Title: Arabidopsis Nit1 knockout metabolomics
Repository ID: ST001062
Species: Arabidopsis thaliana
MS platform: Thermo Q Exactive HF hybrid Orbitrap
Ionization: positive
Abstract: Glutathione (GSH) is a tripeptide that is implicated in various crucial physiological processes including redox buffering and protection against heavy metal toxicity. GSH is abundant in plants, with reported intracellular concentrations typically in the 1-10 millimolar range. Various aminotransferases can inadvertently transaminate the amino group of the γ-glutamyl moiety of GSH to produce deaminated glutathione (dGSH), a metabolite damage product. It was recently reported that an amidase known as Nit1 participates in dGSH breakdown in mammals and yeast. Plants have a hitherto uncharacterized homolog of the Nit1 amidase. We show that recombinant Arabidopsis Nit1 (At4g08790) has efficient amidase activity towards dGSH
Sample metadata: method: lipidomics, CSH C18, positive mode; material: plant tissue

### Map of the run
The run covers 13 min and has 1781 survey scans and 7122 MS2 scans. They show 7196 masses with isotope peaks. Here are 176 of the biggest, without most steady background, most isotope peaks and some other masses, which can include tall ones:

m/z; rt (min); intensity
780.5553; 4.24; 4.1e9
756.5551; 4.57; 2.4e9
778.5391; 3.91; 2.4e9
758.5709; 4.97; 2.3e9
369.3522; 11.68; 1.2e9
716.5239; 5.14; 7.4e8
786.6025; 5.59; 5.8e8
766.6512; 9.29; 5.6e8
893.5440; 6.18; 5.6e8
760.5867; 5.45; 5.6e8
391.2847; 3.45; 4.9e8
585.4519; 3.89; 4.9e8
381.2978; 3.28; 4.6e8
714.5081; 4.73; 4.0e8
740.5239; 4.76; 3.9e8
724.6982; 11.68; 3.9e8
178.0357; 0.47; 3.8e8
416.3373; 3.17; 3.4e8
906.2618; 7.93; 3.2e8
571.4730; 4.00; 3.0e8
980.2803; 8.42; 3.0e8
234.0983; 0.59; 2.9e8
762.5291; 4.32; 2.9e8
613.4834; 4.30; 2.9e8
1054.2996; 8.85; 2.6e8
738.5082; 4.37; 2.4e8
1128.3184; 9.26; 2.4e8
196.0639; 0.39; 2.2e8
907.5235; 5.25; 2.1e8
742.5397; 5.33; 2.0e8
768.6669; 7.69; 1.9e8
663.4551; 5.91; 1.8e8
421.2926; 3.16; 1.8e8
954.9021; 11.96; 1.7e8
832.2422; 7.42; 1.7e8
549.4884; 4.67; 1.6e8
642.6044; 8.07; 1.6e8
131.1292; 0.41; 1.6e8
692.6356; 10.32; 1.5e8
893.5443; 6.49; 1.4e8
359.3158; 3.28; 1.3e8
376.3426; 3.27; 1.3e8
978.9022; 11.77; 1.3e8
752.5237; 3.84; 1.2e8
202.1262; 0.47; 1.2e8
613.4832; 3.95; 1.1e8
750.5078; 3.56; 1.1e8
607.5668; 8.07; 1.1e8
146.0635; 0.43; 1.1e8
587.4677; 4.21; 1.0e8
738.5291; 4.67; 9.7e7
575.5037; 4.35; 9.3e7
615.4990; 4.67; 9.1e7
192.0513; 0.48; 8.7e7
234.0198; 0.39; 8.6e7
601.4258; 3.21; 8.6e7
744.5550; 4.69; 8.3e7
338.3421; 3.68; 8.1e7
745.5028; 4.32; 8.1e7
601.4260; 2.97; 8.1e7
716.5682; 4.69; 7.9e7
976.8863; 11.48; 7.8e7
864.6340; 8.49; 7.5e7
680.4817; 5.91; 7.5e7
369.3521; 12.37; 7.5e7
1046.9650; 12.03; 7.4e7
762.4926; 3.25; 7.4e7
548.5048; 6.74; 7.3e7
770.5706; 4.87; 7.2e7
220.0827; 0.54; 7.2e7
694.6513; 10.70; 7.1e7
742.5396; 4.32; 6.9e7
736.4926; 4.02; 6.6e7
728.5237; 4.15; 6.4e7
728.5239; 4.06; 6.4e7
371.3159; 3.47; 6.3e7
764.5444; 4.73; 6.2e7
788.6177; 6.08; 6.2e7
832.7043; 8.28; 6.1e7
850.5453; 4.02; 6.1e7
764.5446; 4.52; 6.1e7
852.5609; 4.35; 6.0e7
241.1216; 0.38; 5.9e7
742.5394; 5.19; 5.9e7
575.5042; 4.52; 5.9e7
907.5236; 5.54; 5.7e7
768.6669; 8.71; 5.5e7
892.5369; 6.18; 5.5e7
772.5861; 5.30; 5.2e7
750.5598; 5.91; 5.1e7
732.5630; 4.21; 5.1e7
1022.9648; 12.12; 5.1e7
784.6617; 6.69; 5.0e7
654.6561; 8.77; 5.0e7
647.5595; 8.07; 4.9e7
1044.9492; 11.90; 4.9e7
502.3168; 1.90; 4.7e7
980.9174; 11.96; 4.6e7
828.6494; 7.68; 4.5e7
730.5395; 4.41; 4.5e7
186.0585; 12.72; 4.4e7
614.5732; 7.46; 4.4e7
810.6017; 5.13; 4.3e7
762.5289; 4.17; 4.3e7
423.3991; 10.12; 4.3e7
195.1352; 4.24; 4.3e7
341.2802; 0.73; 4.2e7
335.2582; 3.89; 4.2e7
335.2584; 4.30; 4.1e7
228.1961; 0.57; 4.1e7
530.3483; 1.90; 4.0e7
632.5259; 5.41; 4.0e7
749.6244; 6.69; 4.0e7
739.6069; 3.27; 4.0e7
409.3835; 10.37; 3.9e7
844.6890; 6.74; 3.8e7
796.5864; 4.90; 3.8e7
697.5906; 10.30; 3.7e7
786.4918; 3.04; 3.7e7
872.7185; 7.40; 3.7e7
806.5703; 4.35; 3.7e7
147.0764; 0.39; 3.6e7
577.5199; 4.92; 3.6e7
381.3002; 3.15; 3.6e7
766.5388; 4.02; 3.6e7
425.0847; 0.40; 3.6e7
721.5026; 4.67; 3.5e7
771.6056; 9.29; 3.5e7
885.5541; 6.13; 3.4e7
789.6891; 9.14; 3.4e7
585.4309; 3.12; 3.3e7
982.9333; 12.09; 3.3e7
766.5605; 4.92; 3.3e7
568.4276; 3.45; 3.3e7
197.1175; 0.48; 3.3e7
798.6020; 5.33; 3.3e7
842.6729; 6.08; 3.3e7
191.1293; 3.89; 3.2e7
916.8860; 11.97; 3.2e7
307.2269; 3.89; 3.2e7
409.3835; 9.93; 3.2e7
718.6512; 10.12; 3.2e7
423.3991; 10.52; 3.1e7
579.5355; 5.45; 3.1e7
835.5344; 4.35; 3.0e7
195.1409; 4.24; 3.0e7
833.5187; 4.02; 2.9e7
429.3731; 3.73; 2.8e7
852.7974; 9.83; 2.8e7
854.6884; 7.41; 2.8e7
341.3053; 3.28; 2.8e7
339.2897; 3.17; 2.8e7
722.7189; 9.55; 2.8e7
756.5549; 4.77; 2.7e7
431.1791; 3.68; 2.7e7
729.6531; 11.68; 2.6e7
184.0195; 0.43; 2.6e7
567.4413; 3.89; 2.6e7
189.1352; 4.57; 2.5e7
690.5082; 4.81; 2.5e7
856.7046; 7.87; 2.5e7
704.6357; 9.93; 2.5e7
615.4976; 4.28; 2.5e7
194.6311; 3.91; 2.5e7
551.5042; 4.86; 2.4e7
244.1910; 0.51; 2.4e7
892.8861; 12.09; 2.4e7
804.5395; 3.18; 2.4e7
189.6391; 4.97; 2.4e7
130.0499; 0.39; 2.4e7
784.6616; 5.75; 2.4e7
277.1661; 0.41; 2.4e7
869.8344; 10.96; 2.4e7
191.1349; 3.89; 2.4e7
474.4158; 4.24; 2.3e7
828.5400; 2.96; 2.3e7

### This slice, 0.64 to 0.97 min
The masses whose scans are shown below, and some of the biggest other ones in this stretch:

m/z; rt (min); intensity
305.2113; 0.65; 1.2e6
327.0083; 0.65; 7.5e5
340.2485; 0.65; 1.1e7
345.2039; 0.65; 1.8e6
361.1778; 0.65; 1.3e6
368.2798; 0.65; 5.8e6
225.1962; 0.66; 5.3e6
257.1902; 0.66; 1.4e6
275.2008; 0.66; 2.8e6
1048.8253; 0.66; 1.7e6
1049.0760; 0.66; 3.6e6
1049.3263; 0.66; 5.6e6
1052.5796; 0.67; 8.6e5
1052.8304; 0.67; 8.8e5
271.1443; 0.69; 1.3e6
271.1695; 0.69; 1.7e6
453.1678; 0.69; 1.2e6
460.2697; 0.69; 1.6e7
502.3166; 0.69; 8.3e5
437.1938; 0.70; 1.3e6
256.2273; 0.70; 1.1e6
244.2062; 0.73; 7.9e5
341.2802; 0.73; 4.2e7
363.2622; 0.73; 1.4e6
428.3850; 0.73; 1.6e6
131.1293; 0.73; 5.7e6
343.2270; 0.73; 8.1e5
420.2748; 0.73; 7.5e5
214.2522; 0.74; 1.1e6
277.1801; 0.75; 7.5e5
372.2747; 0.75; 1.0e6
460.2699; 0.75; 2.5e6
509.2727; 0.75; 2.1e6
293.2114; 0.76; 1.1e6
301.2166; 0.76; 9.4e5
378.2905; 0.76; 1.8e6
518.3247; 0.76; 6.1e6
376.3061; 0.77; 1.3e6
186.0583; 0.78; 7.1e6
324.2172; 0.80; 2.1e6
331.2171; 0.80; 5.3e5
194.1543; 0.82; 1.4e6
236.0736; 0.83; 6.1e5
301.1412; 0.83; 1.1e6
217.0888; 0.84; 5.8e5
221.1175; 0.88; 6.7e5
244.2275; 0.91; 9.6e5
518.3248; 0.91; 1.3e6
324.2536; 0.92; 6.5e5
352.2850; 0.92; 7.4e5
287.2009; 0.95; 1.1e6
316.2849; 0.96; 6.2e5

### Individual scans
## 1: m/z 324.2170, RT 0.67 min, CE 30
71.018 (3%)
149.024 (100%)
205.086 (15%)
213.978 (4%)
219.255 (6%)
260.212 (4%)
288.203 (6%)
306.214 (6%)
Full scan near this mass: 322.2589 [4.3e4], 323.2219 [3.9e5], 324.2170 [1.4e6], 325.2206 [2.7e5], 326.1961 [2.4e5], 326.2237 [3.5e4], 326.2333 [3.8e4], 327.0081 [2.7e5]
[M+NH4]+ of C18H26O4; probably Dipentyl phthalate, CCCCCOC(=O)c1ccccc1C(=O)OCCCCC or a near isomer. Likely class: Benzene and substituted derivatives. This scan alone may not settle the call.
Fragment ions: 149.024: C8H5O3+

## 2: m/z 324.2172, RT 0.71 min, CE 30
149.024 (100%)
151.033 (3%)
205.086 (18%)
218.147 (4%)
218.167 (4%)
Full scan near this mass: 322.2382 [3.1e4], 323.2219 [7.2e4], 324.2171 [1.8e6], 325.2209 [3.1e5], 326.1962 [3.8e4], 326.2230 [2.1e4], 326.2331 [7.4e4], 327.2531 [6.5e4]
[M+NH4]+ of C18H26O4; a weak lead is 2-O-(3-methylbutyl) 1-O-pentyl benzene-1,2-dicarboxylate, CCCCCOC(=O)c1ccccc1C(=O)OCCC(C)C or something close to it. Likely class: Benzene and substituted derivatives.
Fragment ions: 149.024: C8H5O3+

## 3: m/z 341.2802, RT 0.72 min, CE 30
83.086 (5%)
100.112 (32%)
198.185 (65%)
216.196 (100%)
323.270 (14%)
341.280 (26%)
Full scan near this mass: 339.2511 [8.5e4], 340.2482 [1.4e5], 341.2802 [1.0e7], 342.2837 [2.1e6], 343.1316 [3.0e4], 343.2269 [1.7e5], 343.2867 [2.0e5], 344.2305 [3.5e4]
Putatively CUDA (internal standard) (C19H36N2O3, [M+H]+): O=C(O)CCCCCCCCCCCN=C(O)NC1CCCCC1 The spectrum does not place double bonds or branches. Belongs to Lipids and lipid-like molecules > Fatty Acyls.
Fragment ions: 341.280: C19H37N2O3+ precursor; 323.270: C19H35N2O2+ (H2O lost); 216.196: C12H26NO2+; 198.185: C12H24NO+; 100.112: C6H14N+; 83.086: C6H11+

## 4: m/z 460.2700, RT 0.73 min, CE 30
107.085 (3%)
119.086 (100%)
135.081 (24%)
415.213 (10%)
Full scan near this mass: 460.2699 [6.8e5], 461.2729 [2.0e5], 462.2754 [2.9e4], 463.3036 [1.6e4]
Ion formula probably C26H38NO6+. This scan alone may not settle the call.
Fragment ions: 415.213: C24H31O6+ (C2H7N lost); 135.081: C9H11O+; 119.086: C9H11+

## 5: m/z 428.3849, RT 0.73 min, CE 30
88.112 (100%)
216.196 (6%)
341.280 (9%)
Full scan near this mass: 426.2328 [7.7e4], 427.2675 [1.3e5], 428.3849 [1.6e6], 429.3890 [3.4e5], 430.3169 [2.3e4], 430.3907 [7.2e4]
Tentative formulas, best first: C24H50N3O3+, score 0.80. If right, neutral C24H49N3O3, [M+H]+. If C24H50N3O3+: fragments: 341.280 C19H37N2O3+, 216.196 C12H26NO2+, 88.112 C5H14N+.

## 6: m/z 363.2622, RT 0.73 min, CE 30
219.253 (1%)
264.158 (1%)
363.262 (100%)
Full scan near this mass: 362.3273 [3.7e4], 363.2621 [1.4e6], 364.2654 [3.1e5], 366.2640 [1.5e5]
Appears at about the same time as scan 3, and the two masses fit one molecule, C19H36N2O3, as [M+H]+ there and [M+Na]+ here. The ion is then C19H36N2NaO3+.
Fragment ions: 363.262: C19H36N2NaO3+ precursor; 264.158: C13H23NNaO3+ (C6H13N lost)

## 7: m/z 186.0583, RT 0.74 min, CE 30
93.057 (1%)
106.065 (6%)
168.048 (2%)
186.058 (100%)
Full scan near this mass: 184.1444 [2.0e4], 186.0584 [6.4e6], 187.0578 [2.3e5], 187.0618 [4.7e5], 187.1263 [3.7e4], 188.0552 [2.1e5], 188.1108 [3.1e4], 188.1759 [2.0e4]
Ion formula probably C8H12NO2S+. This spectrum alone may not be enough to confirm it.
Fragment ions: 186.058: C8H12NO2S+ precursor; 168.048: C8H10NOS+ (H2O lost); 106.065: C7H8N+ (CH4O2S lost); 93.057: C6H7N+•

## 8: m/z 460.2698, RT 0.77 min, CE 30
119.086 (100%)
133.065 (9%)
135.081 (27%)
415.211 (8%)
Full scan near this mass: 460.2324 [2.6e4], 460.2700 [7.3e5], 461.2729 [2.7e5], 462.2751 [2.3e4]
Ion formula probably C26H38NO6+. This scan alone may not settle the call.
Fragment ions: 415.211: C24H31O6+ (C2H7N lost); 135.081: C9H11O+; 133.065: C9H9O+; 119.086: C9H11+

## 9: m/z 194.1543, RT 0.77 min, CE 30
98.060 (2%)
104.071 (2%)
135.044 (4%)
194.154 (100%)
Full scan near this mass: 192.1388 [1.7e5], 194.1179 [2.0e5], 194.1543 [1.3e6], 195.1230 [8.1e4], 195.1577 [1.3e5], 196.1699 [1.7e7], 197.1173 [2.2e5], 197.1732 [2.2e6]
Ion formula probably C12H20NO+. Another ion of the same compound would help confirm this.

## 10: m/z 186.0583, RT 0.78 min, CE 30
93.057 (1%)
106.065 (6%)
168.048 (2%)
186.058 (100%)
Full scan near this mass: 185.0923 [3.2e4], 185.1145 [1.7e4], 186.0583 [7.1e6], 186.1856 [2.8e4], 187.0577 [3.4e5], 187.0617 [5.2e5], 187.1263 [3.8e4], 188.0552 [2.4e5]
Ion formula probably C8H12NO2S+. This spectrum alone may not be enough to confirm it.
Fragment ions: 186.058: C8H12NO2S+ precursor; 168.048: C8H10NOS+ (H2O lost); 106.065: C7H8N+ (CH4O2S lost); 93.057: C6H7N+•

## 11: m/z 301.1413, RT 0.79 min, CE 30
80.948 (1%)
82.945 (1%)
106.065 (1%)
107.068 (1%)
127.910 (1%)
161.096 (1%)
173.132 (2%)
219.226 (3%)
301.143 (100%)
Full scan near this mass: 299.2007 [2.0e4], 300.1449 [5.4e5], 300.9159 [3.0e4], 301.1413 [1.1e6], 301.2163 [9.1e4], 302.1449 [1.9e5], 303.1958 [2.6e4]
Ion formula probably C16H22NaO4+. This scan alone may not settle the call.

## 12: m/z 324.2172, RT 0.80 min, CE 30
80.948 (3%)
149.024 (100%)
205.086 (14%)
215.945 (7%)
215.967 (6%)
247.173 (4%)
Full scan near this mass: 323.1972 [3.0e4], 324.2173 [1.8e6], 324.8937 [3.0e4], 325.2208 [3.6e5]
C18H30NO4+; most likely C18H26O4 as [M+NH4]+. No structure assigned. Likely class: Benzene and substituted derivatives.
Fragment ions: 149.024: C8H5O3+
Possible structures for C18H26O4 [M+NH4]+ (probability): 1-O-butyl 2-O-hexyl benzene-1,2-dicarboxylate, CCCCCCOC(=O)c1ccccc1C(=O)OCCCC: 12%; not listed: 88%

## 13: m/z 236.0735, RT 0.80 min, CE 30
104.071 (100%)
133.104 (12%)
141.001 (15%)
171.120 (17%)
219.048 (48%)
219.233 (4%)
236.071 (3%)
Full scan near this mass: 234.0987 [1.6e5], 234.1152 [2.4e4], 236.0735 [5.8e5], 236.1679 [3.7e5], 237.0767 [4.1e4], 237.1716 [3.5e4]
Mass differences fit NH3 to 219.048. Fragments with one fitting formula: 104.071 C4H10NO2+.

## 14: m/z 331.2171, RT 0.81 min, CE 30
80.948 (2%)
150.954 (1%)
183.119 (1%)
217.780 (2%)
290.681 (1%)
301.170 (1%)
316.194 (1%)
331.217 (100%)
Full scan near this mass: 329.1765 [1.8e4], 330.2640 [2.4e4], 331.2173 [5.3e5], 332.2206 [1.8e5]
Ion formula probably C23H27N2+. This scan alone may not settle the call.

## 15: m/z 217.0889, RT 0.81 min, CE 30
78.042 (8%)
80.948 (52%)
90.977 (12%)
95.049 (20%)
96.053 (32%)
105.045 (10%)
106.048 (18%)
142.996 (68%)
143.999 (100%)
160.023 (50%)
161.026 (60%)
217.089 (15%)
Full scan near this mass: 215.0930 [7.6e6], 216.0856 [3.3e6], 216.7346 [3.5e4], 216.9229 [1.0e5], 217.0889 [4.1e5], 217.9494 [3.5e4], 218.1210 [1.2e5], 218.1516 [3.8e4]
Mass differences fit C4H8 to 161.026. Fragments with one fitting formula: 95.049 C6H7O+.

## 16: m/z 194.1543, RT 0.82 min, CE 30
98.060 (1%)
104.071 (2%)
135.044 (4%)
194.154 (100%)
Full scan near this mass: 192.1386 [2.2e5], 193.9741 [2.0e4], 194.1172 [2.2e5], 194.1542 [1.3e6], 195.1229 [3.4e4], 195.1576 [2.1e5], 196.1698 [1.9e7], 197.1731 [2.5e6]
Ion formula probably C12H20NO+. Another ion of the same compound would help confirm this.

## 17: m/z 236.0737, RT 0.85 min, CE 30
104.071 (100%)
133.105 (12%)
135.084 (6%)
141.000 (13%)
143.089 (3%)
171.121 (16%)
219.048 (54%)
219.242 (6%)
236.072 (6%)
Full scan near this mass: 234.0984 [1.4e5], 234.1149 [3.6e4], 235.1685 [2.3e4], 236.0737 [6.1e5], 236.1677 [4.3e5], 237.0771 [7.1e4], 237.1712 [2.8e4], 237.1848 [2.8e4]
Ion formula probably C12H14NO2S+. Another ion of the same compound would help confirm this.
Fragment ions: 236.072: C12H14NO2S+ precursor; 219.048: C12H11O2S+ (NH3 lost); 141.000: C6H5O2S+ (C6H9N lost)

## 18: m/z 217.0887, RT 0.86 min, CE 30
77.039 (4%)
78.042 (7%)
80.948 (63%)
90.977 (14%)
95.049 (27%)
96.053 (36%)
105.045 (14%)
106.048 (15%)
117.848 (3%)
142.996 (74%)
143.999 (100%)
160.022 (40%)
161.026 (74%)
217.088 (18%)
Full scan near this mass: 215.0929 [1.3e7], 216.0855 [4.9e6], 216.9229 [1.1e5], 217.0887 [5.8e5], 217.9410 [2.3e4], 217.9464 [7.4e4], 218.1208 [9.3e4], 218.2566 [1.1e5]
Mass differences fit C4H8 to 161.026. Fragments with one fitting formula: 95.049 C6H7O+.

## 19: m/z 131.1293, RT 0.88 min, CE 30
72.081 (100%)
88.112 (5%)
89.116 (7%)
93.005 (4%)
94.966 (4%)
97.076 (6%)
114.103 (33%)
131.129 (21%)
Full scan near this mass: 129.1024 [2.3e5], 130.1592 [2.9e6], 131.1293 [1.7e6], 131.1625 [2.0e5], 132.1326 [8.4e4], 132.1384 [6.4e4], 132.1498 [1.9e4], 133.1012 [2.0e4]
[M+H]+ of C5H14N4, probably Agmatine, N=C(N)NCCCCN. Likely class: Organonitrogen compounds.
Fragment ions: 131.129: C5H15N4+ precursor; 114.103: C5H12N3+ (NH3 lost); 72.081: C4H10N+ (CH5N3 lost)
Possible structures for C5H14N4 [M+H]+ (probability): Agmatine, N=C(N)NCCCCN: 90%; not listed: 10%

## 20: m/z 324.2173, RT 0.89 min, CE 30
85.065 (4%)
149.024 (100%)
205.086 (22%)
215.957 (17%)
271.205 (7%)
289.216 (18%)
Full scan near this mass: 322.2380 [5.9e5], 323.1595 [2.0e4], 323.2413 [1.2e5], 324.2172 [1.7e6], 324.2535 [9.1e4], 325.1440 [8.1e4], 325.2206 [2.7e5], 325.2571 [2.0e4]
[M+NH4]+ of C18H26O4; probably Dipentyl phthalate, CCCCCOC(=O)c1ccccc1C(=O)OCCCCC or a near isomer. Likely class: Benzene and substituted derivatives. This scan alone may not settle the call.
Fragment ions: 149.024: C8H5O3+; 85.065: C5H9O+

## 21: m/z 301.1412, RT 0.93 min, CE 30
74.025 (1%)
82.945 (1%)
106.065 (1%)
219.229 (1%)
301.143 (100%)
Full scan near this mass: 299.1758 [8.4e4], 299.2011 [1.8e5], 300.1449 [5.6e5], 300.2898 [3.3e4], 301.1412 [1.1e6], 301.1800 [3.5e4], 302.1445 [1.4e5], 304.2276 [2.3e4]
Ion formula probably C16H22NaO4+. This scan alone may not settle the call.

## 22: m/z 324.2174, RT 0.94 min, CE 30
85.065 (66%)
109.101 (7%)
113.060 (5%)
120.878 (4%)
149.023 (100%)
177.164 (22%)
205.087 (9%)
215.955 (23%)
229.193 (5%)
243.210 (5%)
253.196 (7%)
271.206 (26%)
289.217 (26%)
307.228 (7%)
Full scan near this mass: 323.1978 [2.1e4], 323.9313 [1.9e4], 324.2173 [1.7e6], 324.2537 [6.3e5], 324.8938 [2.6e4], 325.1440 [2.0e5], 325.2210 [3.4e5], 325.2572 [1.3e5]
Ion formula probably C18H30NO4+.
Fragment ions: 177.164: C13H21+; 149.023: C8H5O3+; 113.060: C6H9O2+; 109.101: C8H13+; 85.065: C5H9O+

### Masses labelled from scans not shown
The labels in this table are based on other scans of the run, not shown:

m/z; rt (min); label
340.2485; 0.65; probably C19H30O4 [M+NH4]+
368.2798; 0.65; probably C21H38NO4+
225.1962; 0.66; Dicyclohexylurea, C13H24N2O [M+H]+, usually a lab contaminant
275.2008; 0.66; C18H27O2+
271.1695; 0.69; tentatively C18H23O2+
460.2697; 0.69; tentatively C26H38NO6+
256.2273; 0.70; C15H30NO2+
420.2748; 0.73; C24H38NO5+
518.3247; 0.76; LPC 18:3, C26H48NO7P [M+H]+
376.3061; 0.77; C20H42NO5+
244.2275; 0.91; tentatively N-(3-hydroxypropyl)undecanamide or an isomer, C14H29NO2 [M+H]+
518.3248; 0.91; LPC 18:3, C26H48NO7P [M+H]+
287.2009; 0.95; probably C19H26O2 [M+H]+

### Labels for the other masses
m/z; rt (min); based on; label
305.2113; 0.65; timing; probably [M+H-H2O]+ of the molecule that gives 340.2485 (C19H30O4)
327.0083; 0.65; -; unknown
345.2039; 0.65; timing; probably [M+Na]+ of the molecule that gives 340.2485 (C19H30O4)
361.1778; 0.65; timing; probably [M+K]+ of the molecule that gives 340.2485 (C19H30O4)
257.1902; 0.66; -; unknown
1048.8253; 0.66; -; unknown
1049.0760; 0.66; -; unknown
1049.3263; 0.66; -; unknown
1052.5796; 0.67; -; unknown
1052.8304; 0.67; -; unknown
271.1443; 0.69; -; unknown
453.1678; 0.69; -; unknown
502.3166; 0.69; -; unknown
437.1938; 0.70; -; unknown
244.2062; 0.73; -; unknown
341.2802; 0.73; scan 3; putatively CUDA (internal standard) or an isomer, C19H36N2O3 [M+H]+, often an added standard
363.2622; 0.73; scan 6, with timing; probably [M+Na]+ of the molecule that gives 341.2802 (putatively CUDA (internal standard) or an isomer), often an added standard
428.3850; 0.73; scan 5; unknown
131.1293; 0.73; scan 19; likely Agmatine, C5H14N4 [M+H]+
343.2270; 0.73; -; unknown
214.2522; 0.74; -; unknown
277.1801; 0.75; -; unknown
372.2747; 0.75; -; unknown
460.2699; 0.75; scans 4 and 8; tentatively C26H38NO6+
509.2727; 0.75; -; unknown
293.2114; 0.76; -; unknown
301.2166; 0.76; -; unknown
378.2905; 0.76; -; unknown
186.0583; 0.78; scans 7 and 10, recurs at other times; tentatively C8H12NO2S+ (perhaps background, or a peak's tail)
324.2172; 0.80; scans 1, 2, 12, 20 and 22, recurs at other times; likely Dipentyl phthalate or an isomer, C18H26O4 [M+NH4]+, usually a lab contaminant (perhaps background, or a peak's tail)
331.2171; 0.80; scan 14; tentatively C23H27N2+
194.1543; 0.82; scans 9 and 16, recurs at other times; tentatively C12H20NO+ (perhaps background, or a peak's tail)
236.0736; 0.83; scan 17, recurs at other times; tentatively C12H14NO2S+ (perhaps background, or a peak's tail)
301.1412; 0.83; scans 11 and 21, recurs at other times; tentatively C16H22NaO4+ (perhaps background, or a peak's tail)
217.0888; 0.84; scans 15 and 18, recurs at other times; unknown (perhaps background, or a peak's tail)
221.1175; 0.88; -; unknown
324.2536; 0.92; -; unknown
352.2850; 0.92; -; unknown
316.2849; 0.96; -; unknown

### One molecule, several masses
- At 0.65 min, 4 masses probably come from one molecule, C19H30O4: 340.2485 [M+NH4]+, 345.2039 [M+Na]+, 361.1778 [M+K]+ and 305.2113 [M+H-H2O]+.
- At 0.73 min, 2 masses probably come from one molecule, putatively CUDA (internal standard) or an isomer (C19H36N2O3), often an added standard: 341.2802 [M+H]+ and 363.2622 [M+Na]+.